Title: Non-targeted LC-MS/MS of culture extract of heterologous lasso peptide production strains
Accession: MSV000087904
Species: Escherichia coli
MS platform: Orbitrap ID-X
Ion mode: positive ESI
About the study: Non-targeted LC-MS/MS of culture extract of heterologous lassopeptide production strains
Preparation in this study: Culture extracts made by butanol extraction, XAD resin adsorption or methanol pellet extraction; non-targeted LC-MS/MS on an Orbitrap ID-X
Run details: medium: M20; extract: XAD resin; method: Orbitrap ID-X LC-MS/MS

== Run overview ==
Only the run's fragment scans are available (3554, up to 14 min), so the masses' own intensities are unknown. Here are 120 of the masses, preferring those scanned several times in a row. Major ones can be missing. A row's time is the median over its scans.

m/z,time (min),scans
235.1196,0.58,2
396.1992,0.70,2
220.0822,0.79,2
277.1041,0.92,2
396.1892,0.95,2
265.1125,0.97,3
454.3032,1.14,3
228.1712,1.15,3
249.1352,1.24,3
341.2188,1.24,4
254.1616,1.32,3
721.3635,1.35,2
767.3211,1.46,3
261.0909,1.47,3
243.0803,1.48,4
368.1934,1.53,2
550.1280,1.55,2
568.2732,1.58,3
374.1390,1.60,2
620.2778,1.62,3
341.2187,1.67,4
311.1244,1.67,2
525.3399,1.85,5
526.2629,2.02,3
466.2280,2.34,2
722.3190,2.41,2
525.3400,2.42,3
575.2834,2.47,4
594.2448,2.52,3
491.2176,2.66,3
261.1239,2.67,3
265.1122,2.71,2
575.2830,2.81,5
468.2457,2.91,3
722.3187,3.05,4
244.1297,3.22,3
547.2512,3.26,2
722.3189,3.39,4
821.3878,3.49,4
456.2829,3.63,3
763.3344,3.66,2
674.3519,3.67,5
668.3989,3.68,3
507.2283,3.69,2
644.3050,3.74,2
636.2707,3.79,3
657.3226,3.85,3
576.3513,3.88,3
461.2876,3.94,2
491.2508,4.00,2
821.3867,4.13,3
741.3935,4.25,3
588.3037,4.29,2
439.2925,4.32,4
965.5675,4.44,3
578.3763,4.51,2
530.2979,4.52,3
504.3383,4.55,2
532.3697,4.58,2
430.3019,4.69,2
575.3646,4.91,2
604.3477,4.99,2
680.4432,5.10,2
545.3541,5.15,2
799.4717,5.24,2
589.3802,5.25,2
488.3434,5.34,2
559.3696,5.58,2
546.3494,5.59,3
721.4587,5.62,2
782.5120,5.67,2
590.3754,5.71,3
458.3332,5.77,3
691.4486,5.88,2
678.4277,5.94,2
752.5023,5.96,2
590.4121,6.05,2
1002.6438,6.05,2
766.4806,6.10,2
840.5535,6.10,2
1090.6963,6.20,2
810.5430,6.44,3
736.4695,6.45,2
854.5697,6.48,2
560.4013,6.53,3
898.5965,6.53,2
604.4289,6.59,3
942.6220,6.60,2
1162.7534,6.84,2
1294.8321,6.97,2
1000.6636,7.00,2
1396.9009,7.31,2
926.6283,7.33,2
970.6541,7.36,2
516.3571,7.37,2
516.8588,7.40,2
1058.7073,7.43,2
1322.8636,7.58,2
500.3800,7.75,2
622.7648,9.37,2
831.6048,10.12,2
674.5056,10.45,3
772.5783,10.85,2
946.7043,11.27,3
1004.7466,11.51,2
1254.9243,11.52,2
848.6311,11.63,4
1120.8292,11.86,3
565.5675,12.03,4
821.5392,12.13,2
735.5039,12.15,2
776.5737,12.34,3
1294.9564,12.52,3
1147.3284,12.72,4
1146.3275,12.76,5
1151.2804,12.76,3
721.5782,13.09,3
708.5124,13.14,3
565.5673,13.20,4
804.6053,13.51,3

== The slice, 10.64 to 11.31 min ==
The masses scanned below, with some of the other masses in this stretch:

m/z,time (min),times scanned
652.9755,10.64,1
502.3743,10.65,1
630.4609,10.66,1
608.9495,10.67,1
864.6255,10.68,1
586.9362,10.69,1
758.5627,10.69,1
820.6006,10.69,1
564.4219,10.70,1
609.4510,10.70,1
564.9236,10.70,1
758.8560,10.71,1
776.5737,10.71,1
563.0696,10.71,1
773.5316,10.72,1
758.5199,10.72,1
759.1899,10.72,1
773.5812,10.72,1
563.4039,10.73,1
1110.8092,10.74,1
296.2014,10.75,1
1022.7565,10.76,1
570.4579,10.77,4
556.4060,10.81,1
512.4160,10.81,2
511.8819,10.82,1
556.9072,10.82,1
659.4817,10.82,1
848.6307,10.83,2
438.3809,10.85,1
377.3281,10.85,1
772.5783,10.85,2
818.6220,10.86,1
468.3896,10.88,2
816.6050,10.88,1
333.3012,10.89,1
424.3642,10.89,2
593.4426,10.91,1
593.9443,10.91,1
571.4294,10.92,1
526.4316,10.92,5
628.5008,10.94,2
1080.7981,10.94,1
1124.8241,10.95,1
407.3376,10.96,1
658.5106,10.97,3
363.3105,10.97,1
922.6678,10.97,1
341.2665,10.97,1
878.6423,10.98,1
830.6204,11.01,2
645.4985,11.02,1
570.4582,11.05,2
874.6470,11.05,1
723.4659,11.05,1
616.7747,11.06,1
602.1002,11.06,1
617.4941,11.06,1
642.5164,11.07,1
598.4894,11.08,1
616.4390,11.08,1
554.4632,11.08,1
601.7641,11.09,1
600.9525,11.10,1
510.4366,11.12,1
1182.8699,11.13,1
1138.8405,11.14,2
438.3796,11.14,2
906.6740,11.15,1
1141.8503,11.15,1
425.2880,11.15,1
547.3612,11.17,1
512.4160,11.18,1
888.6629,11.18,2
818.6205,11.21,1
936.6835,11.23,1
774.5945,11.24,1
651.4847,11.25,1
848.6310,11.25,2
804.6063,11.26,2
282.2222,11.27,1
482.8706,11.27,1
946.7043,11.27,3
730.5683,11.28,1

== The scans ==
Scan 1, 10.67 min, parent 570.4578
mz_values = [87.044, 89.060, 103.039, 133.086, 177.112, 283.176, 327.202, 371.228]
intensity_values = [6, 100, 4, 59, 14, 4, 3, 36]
Likely formula C29H60O9 ([M+NH4]+, ion C29H64NO9+). Likely class: Organooxygen compounds.
Peak assignments:
  87.044 C4H7O2+
  89.060 C4H9O2+
  177.112 C8H17O4+
  371.228 C16H35O9+
Possible structures for C29H60O9 [M+NH4]+ (probability):
  0.26 CCCCCCCCCCCC(C)OCCOCCOCCOCCOCCOCCOCCOCCO
  0.14 CCCCCCCCCCCCCOCCOCCOCCOCCOCCOCCOCCOCCO
  0.04 CCCCCCCCCCC(CC)OCCOCCOCCOCCOCCOCCOCCOCCO (in silico)
  0.03 CCCCCCC(CCCCCC)OCCOCCOCCOCCOCCOCCOCCOCCO (in silico)
  0.53 other

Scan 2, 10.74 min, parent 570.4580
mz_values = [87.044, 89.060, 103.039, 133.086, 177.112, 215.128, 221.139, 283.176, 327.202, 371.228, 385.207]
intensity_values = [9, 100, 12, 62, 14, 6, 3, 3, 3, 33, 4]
Likely formula C29H60O9 ([M+NH4]+, ion C29H64NO9+). Likely class: Organooxygen compounds.
Peak assignments:
  87.044 C4H7O2+
  89.060 C4H9O2+
  103.039 C4H7O3+
  177.112 C8H17O4+
  215.128 C11H19O4+
  371.228 C16H35O9+
Possible structures for C29H60O9 [M+NH4]+ (probability):
  0.26 CCCCCCCCCCCC(C)OCCOCCOCCOCCOCCOCCOCCOCCO
  0.14 CCCCCCCCCCCCCOCCOCCOCCOCCOCCOCCOCCOCCO
  0.04 CCCCCCCCCCC(CC)OCCOCCOCCOCCOCCOCCOCCOCCO (in silico)
  0.03 CCCCCCC(CCCCCC)OCCOCCOCCOCCOCCOCCOCCOCCO (in silico)
  0.53 other

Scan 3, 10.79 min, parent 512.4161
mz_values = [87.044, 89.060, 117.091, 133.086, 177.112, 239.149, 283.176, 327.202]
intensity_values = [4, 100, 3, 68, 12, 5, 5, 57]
Likely formula C26H54O8 ([M+NH4]+, ion C26H58NO8+). Likely class: Organooxygen compounds.
Peak assignments:
  89.060 C4H9O2+
  177.112 C8H17O4+
  239.149 C10H23O6+
  283.176 C12H27O7+
  327.202 C14H31O8+

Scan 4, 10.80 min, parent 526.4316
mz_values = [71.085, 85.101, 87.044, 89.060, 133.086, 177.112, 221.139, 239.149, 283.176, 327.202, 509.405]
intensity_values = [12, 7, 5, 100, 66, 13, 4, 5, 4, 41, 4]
Likely formula C27H56O8 ([M+NH4]+, ion C27H60NO8+). Likely class: Organooxygen compounds.
Peak assignments:
  71.085 C5H11+
  85.101 C6H13+
  87.044 C4H7O2+
  239.149 C10H23O6+
  283.176 C12H27O7+
  327.202 C14H31O8+
  509.405 C27H57O8+
Possible structures for C27H56O8 [M+NH4]+ (probability):
  0.19 CCCCCCCCCCCCCOCCOCCOCCOCCOCCOCCOCCO
  0.10 CCCCCCCCCCCC(C)OCCOCCOCCOCCOCCOCCOCCO (in silico)
  0.71 other

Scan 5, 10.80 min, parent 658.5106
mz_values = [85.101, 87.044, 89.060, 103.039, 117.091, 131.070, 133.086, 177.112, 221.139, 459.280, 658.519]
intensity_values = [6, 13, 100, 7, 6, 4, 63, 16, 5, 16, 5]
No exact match. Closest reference: Polidocanol, CCCCCCCCCCCCOCCOCCOCCOCCOCCOCCOCCOCCOCCO ([M+NH4]+ 600.4681), shifted by +58.0419 (+C3H6O). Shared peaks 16, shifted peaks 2. So [M+NH4]+ of C33H68O11. Treat the relationship as a lead only.
Peak assignments:
  85.101 C6H13+
  87.044 C4H7O2+
  89.060 C4H9O2+
  117.091 C6H13O2+
  131.070 C6H11O3+
  177.112 C8H17O4+
  221.139 C10H21O5+

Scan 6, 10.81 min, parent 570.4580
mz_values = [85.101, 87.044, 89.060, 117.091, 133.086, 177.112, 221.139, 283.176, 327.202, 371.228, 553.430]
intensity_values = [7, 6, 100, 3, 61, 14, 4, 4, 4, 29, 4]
Likely formula C29H60O9 ([M+NH4]+, ion C29H64NO9+). Likely class: Organooxygen compounds.
Peak assignments:
  85.101 C6H13+
  87.044 C4H7O2+
  89.060 C4H9O2+
  177.112 C8H17O4+
  371.228 C16H35O9+
Possible structures for C29H60O9 [M+NH4]+ (probability):
  0.26 CCCCCCCCCCCC(C)OCCOCCOCCOCCOCCOCCOCCOCCO
  0.14 CCCCCCCCCCCCCOCCOCCOCCOCCOCCOCCOCCOCCO
  0.04 CCCCCCCCCCC(CC)OCCOCCOCCOCCOCCOCCOCCOCCO (in silico)
  0.03 CCCCCCC(CCCCCC)OCCOCCOCCOCCOCCOCCOCCOCCO (in silico)
  0.53 other

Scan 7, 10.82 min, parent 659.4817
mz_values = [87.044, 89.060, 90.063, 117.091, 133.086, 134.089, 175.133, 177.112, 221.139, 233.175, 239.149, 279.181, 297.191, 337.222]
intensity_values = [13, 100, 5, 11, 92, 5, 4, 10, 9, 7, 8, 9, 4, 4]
Low-mass fragments fit 117.091 C6H13O2+, 89.060 C4H9O2+, 87.044 C4H7O2+. Formula: undetermined. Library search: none.

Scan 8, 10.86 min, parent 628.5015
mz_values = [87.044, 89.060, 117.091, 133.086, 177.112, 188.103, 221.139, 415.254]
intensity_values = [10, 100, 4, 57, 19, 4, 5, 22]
Likely formula C32H66O10 ([M+NH4]+, ion C32H70NO10+). Likely class: Organooxygen compounds.
Peak assignments:
  87.044 C4H7O2+
  89.060 C4H9O2+
  117.091 C6H13O2+
  177.112 C8H17O4+
  221.139 C10H21O5+
  415.254 C18H39O10+
Possible structures for C32H66O10 [M+NH4]+ (probability):
  0.50 CCCCCCCCCCCCCCOCCOCCOCCOCCOCCOCCOCCOCCOCCO
  0.50 other

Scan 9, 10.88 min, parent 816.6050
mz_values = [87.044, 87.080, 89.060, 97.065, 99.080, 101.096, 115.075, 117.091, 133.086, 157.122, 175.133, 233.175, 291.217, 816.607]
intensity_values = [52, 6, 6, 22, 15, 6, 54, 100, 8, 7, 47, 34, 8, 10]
Tentative composition C41H86NO14+.
Peak assignments:
  87.044 C4H7O2+
  87.080 C5H11O+
  89.060 C4H9O2+
  97.065 C6H9O+
  99.080 C6H11O+
  101.096 C6H13O+
  115.075 C6H11O2+
  117.091 C6H13O2+
  157.122 C9H17O2+
  175.133 C9H19O3+
  233.175 C12H25O4+
  291.217 C15H31O5+
  816.607 C41H86NO14+ precursor

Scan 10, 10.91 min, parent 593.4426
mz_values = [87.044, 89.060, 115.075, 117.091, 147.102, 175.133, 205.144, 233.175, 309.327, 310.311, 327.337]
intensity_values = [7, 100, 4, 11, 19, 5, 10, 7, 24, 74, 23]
Low-mass fragments fit 147.102 C7H15O3+, 117.091 C6H13O2+, 89.060 C4H9O2+, 87.044 C4H7O2+. Formula: undetermined. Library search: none.

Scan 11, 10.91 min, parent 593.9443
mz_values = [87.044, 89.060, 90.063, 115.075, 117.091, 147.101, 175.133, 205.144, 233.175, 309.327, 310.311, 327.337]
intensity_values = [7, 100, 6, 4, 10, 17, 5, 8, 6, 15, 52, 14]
Low-mass fragments fit 147.101 C7H15O3+, 117.091 C6H13O2+, 89.060 C4H9O2+, 87.044 C4H7O2+. Formula: undetermined. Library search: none.

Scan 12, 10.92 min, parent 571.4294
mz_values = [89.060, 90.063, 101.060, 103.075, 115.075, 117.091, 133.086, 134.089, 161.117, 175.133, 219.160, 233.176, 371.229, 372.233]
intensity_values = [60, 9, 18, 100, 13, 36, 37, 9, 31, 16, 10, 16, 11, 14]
Low-mass fragments fit 161.117 C8H17O3+, 117.091 C6H13O2+, 115.075 C6H11O2+, 103.075 C5H11O2+, 101.060 C5H9O2+, 89.060 C4H9O2+. Formula: undetermined. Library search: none.

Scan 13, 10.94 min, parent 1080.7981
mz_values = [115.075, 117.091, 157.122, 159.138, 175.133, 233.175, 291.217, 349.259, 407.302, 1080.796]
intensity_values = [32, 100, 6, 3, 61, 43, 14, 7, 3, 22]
Tentatively CC(O)COC(C)COC(C)COC(C)COC(C)COC(C)COC(C)COC(C)COC(C)COC(C)COC(C)COC(C)COC(C)COC(C)COC(C)COC(C)COC(C)COC(C)CO (C54H110O19, [M+NH4]+). Likely class: Organooxygen compounds.
Peak assignments:
  115.075 C6H11O2+
  117.091 C6H13O2+
  157.122 C9H17O2+
  175.133 C9H19O3+
  233.175 C12H25O4+
  291.217 C15H31O5+
  349.259 C18H37O6+
  1080.796 C54H114NO19+ precursor
Possible structures for C54H110O19 [M+NH4]+ (probability):
  0.61 CC(O)COC(C)COC(C)COC(C)COC(C)COC(C)COC(C)COC(C)COC(C)COC(C)COC(C)COC(C)COC(C)COC(C)COC(C)COC(C)COC(C)COC(C)CO
  0.39 other

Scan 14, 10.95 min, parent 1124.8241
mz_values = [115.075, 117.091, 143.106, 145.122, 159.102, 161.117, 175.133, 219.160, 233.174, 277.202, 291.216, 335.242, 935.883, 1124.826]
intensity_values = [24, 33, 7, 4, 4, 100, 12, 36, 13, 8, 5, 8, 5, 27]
Low-mass fragments fit 161.117 C8H17O3+, 143.106 C8H15O2+, 117.091 C6H13O2+, 115.075 C6H11O2+. Formula: undetermined. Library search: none.

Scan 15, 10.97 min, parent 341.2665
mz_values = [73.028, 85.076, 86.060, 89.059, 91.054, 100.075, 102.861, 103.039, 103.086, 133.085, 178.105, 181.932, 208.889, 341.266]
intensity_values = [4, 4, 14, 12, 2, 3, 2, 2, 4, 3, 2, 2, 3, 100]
The ion is C18H38NaO4+. This ion alone may not settle the call.

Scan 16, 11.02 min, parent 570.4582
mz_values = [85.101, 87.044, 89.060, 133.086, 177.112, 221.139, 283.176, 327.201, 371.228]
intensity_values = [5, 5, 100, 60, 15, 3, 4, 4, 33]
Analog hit: Polidocanol | CCCCCCCCCCCCOCCOCCOCCOCCOCCOCCOCCOCCOCCO | [M+NH4]+ | delta -30.0106 | -CH2O. (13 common, 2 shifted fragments) Likely C29H60O9, observed as [M+NH4]+. The link is tentative.
Peak assignments:
  85.101 C6H13+
  87.044 C4H7O2+
  89.060 C4H9O2+
  177.112 C8H17O4+
  221.139 C10H21O5+
  283.176 C12H27O7+
  327.201 C14H31O8+
  371.228 C16H35O9+

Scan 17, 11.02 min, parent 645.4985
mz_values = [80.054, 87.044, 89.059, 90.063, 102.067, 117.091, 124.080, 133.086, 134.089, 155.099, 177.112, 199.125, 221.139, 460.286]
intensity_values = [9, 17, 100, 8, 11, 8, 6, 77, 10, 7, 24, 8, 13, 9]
Likely formula C32H66O11 ([M+NH4]+, ion C32H70NO11+). Likely class: Organooxygen compounds. What was isolated is the M+1 isotope of that ion.

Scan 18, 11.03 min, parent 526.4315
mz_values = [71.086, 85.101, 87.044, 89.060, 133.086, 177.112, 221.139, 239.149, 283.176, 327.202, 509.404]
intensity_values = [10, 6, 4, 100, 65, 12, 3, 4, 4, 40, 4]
Likely formula C27H56O8 ([M+NH4]+, ion C27H60NO8+). Likely class: Organooxygen compounds.
Peak assignments:
  71.086 C5H11+
  85.101 C6H13+
  283.176 C12H27O7+
  327.202 C14H31O8+
Possible structures for C27H56O8 [M+NH4]+ (probability):
  0.19 CCCCCCCCCCCCCOCCOCCOCCOCCOCCOCCOCCO
  0.10 CCCCCCCCCCCC(C)OCCOCCOCCOCCOCCOCCOCCO (in silico)
  0.71 other

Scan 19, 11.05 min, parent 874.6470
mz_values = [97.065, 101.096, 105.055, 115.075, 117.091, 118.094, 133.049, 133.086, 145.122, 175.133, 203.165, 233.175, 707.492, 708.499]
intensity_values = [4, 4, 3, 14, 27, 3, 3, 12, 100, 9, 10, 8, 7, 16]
Low-mass fragments fit 145.122 C8H17O2+, 117.091 C6H13O2+, 115.075 C6H11O2+. Formula: undetermined. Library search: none.

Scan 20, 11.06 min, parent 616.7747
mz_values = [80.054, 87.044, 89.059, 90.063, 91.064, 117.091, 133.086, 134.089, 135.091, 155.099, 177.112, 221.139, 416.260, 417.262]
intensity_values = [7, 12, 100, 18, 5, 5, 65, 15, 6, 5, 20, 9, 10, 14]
Low-mass fragments fit 117.091 C6H13O2+, 89.059 C4H9O2+, 87.044 C4H7O2+. Formula: undetermined. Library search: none.

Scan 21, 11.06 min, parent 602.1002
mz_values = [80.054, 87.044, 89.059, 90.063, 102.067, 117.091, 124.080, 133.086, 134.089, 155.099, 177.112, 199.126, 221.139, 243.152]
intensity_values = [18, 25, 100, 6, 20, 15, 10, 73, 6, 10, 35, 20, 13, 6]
Low-mass fragments fit 117.091 C6H13O2+, 89.059 C4H9O2+, 87.044 C4H7O2+. Formula: undetermined. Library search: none.

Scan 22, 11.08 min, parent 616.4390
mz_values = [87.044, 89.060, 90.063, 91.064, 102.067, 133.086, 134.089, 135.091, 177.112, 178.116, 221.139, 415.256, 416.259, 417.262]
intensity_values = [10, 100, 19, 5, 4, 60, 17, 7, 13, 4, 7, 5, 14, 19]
Low-mass fragments fit 89.060 C4H9O2+, 87.044 C4H7O2+. Formula: undetermined. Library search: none.

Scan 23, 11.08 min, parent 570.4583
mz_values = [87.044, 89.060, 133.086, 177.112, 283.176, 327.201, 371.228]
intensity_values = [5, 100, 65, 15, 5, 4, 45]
Likely formula C29H60O9 ([M+NH4]+, ion C29H64NO9+). Likely class: Organooxygen compounds.
Peak assignments:
  87.044 C4H7O2+
  89.060 C4H9O2+
  177.112 C8H17O4+
  283.176 C12H27O7+
  327.201 C14H31O8+
  371.228 C16H35O9+
Possible structures for C29H60O9 [M+NH4]+ (probability):
  0.26 CCCCCCCCCCCC(C)OCCOCCOCCOCCOCCOCCOCCOCCO
  0.14 CCCCCCCCCCCCCOCCOCCOCCOCCOCCOCCOCCOCCO
  0.04 CCCCCCCCCCC(CC)OCCOCCOCCOCCOCCOCCOCCOCCO (in silico)
  0.03 CCCCCCC(CCCCCC)OCCOCCOCCOCCOCCOCCOCCOCCO (in silico)
  0.53 other

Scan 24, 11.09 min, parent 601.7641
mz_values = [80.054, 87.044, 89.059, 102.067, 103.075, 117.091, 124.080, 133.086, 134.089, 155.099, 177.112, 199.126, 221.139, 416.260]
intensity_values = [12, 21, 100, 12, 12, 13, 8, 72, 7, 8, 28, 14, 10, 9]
Low-mass fragments fit 117.091 C6H13O2+, 103.075 C5H11O2+, 89.059 C4H9O2+, 87.044 C4H7O2+. Formula: undetermined. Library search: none.

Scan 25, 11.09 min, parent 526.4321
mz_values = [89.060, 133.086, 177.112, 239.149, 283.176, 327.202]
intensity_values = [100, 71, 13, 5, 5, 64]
Likely formula C27H56O8 ([M+NH4]+, ion C27H60NO8+). Likely class: Organooxygen compounds.
Peak assignments:
  239.149 C10H23O6+
  283.176 C12H27O7+
  327.202 C14H31O8+
Possible structures for C27H56O8 [M+NH4]+ (probability):
  0.19 CCCCCCCCCCCCCOCCOCCOCCOCCOCCOCCOCCO
  0.10 CCCCCCCCCCCC(C)OCCOCCOCCOCCOCCOCCOCCO (in silico)
  0.71 other

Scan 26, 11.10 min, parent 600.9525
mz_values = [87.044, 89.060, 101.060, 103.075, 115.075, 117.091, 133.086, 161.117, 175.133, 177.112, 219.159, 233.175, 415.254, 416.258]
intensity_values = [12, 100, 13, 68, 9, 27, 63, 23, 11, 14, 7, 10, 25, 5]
Low-mass fragments fit 161.117 C8H17O3+, 117.091 C6H13O2+, 115.075 C6H11O2+, 103.075 C5H11O2+, 101.060 C5H9O2+, 89.060 C4H9O2+, 87.044 C4H7O2+. Formula: undetermined. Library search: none.

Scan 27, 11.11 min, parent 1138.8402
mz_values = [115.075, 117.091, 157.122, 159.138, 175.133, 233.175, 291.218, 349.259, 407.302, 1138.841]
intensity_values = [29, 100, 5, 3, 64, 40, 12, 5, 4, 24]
Tentatively CC(O)COC(C)COC(C)COC(C)COC(C)COC(C)COC(C)COC(C)COC(C)COC(C)COC(C)COC(C)COC(C)COC(C)COC(C)COC(C)COC(C)COC(C)COC(C)CO (C57H116O20, [M+NH4]+).
Peak assignments:
  115.075 C6H11O2+
  117.091 C6H13O2+
  157.122 C9H17O2+
  175.133 C9H19O3+
  233.175 C12H25O4+
  291.218 C15H31O5+
  349.259 C18H37O6+
  1138.841 C57H120NO20+ precursor
Possible structures for C57H116O20 [M+NH4]+ (probability):
  0.59 CC(O)COC(C)COC(C)COC(C)COC(C)COC(C)COC(C)COC(C)COC(C)COC(C)COC(C)COC(C)COC(C)COC(C)COC(C)COC(C)COC(C)COC(C)COC(C)CO
  0.41 other

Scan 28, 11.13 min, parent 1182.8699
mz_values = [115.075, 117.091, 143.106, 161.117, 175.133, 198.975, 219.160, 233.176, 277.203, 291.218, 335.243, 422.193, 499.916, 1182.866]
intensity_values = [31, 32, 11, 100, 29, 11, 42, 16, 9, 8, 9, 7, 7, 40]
Low-mass fragments fit 161.117 C8H17O3+, 117.091 C6H13O2+, 115.075 C6H11O2+. Formula: undetermined. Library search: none.

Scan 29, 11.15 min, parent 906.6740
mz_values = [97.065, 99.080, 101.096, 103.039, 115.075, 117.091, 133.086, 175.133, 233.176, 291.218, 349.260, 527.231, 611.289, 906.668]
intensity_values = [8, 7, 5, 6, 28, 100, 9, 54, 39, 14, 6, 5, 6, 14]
Tentatively CC(O)COC(C)COC(C)COC(C)COC(C)COC(C)COC(C)COC(C)COC(C)COC(C)COC(C)COC(C)COC(C)COC(C)COC(C)CO or a related isomer (C45H92O16, [M+NH4]+). Likely class: Organooxygen compounds.
Peak assignments:
  97.065 C6H9O+
  99.080 C6H11O+
  101.096 C6H13O+
  103.039 C4H7O3+
  115.075 C6H11O2+
  117.091 C6H13O2+
  175.133 C9H19O3+
  233.176 C12H25O4+
  349.260 C18H37O6+
  906.668 C45H96NO16+ precursor
Possible structures for C45H92O16 [M+NH4]+ (probability):
  0.44 CC(O)COC(C)COC(C)COC(C)COC(C)COC(C)COC(C)COC(C)COC(C)COC(C)COC(C)COC(C)COC(C)COC(C)COC(C)CO
  0.56 other

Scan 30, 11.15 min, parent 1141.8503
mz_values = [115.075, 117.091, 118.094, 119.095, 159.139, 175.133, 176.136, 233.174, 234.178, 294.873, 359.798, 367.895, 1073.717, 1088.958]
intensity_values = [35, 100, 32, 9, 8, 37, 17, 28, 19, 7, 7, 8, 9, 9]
Low-mass fragments fit 117.091 C6H13O2+, 115.075 C6H11O2+. Formula: undetermined. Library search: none.

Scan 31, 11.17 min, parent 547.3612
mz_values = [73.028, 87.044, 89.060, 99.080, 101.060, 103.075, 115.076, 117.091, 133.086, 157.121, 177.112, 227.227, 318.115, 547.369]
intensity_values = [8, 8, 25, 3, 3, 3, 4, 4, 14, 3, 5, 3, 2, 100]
Tentative formulas, best first: C30H52NaO7+ 0.58; C27H51N2O9+ 0.09. If right, neutral C30H52O7, [M+Na]+. Assuming C30H52NaO7+: peaks explained: 117.091 C6H13O2+, 115.076 C6H11O2+, 103.075 C5H11O2+, 101.060 C5H9O2+, 99.080 C6H11O+, 87.044 C4H7O2+, 73.028 C3H5O2+. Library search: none.

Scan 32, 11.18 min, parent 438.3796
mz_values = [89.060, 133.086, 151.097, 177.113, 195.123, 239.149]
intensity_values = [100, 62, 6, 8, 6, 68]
Likely formula C23H48O6 ([M+NH4]+, ion C23H52NO6+). Likely class: Organooxygen compounds.
Peak assignments:
  151.097 C6H15O4+
  195.123 C8H19O5+
  239.149 C10H23O6+
Possible structures for C23H48O6 [M+NH4]+ (probability):
  0.13 2-[2-[2-[2-(2-tridecoxyethoxy)ethoxy]ethoxy]ethoxy]ethanol, CCCCCCCCCCCCCOCCOCCOCCOCCOCCO
  0.08 CCCCCCCCCCCC(C)OCCOCCOCCOCCOCCO (in silico)
  0.03 CCCCCCCC(CCCCC)OCCOCCOCCOCCOCCO
  0.76 other

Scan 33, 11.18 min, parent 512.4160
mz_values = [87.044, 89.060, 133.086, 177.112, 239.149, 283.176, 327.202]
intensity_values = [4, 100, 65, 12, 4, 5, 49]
Likely formula C26H54O8 ([M+NH4]+, ion C26H58NO8+). Likely class: Organooxygen compounds.
Peak assignments:
  89.060 C4H9O2+
  177.112 C8H17O4+
  239.149 C10H23O6+
  283.176 C12H27O7+
  327.202 C14H31O8+

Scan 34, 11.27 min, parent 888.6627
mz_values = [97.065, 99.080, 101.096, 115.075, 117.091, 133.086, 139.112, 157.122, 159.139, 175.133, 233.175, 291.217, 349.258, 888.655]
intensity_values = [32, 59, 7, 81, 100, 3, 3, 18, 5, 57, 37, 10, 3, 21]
Tentative composition C45H94NO15+.
Peak assignments:
  97.065 C6H9O+
  99.080 C6H11O+
  101.096 C6H13O+
  115.075 C6H11O2+
  117.091 C6H13O2+
  157.122 C9H17O2+
  159.139 C9H19O2+
  175.133 C9H19O3+
  233.175 C12H25O4+
  291.217 C15H31O5+
  888.655 C45H94NO15+ precursor

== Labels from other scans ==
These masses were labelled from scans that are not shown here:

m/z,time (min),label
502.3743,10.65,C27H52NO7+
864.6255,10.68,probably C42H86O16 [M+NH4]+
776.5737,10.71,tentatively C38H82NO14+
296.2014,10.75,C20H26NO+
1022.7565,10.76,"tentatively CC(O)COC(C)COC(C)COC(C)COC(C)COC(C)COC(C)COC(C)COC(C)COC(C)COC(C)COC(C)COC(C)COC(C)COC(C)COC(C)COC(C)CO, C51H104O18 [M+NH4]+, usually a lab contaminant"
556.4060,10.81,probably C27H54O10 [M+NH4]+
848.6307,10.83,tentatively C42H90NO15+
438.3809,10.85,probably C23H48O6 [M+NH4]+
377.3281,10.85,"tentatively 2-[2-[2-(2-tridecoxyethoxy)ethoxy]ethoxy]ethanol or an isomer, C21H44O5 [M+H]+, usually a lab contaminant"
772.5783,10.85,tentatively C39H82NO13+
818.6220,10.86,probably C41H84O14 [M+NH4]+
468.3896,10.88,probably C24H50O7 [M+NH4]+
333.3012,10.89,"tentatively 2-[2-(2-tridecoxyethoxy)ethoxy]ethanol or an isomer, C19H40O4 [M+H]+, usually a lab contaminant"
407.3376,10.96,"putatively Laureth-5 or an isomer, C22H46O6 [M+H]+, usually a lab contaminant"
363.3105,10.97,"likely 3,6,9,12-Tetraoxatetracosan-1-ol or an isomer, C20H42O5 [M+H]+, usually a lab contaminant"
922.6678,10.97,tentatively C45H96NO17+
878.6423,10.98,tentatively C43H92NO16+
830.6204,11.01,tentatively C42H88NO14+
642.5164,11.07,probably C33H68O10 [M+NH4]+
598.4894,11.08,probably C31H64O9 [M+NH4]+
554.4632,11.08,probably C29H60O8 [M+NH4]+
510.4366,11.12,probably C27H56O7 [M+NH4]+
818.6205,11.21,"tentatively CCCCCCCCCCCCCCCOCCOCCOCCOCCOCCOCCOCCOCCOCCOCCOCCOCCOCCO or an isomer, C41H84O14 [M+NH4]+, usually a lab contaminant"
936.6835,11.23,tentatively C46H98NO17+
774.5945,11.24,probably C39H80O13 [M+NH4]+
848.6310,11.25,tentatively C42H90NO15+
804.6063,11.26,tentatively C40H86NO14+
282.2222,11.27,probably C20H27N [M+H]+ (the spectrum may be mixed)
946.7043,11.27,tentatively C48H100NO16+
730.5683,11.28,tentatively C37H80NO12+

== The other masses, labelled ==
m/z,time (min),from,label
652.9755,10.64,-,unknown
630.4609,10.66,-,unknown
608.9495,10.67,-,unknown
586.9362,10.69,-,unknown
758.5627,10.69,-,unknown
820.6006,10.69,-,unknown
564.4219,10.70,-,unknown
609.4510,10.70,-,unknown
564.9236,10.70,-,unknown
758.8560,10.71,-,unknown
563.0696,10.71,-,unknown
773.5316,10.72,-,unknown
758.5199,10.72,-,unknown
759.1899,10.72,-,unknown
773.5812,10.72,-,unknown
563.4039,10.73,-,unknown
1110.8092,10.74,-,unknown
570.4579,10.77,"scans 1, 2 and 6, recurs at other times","probably C29H60O9 [M+NH4]+ (perhaps background, or a peak's tail)"
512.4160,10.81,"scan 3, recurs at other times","probably C26H54O8 [M+NH4]+ (perhaps background, or a peak's tail)"
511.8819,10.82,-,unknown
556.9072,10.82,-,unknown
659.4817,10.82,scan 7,unknown
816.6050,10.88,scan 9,tentatively C41H86NO14+
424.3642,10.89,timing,"probably [M+NH4]+ of the molecule that gives 407.3376 (putatively Laureth-5 or an isomer), usually a lab contaminant"
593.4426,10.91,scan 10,unknown
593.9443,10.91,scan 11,unknown
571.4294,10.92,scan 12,unknown
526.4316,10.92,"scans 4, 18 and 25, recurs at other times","probably C27H56O8 [M+NH4]+ (perhaps background, or a peak's tail)"
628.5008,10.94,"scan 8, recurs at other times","probably C32H66O10 [M+NH4]+ (perhaps background, or a peak's tail)"
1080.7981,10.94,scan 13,"tentatively CC(O)COC(C)COC(C)COC(C)COC(C)COC(C)COC(C)COC(C)COC(C)COC(C)COC(C)COC(C)COC(C)COC(C)COC(C)COC(C)COC(C)COC(C)CO, C54H110O19 [M+NH4]+, usually a lab contaminant"
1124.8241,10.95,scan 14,unknown
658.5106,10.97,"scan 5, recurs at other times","probably C33H68O11 [M+NH4]+ (perhaps background, or a peak's tail)"
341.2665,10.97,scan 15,probably C18H38NaO4+
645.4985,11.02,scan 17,perhaps an isotope peak of C32H70NO11+
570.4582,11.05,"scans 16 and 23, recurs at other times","probably C29H60O9 [M+NH4]+ (perhaps background, or a peak's tail)"
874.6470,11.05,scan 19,unknown
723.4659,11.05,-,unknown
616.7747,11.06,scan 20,unknown
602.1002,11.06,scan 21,unknown
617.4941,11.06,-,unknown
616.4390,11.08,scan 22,unknown
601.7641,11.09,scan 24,unknown
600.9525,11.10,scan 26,unknown
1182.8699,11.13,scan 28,unknown
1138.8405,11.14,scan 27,"tentatively CC(O)COC(C)COC(C)COC(C)COC(C)COC(C)COC(C)COC(C)COC(C)COC(C)COC(C)COC(C)COC(C)COC(C)COC(C)COC(C)COC(C)COC(C)COC(C)CO, C57H116O20 [M+NH4]+, usually a lab contaminant"
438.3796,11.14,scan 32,probably C23H48O6 [M+NH4]+
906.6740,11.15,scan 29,"tentatively CC(O)COC(C)COC(C)COC(C)COC(C)COC(C)COC(C)COC(C)COC(C)COC(C)COC(C)COC(C)COC(C)COC(C)COC(C)CO or an isomer, C45H92O16 [M+NH4]+, usually a lab contaminant"
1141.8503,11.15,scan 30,unknown
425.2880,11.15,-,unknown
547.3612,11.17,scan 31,unknown
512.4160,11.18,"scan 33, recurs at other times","probably C26H54O8 [M+NH4]+ (perhaps background, or a peak's tail)"
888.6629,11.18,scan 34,tentatively C45H94NO15+
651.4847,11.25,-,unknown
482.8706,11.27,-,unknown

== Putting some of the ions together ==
- At 10.96 min, 2 masses probably come from one molecule, putatively Laureth-5 or an isomer (C22H46O6), usually a lab contaminant: 407.3376 [M+H]+ and 424.3642 [M+NH4]+.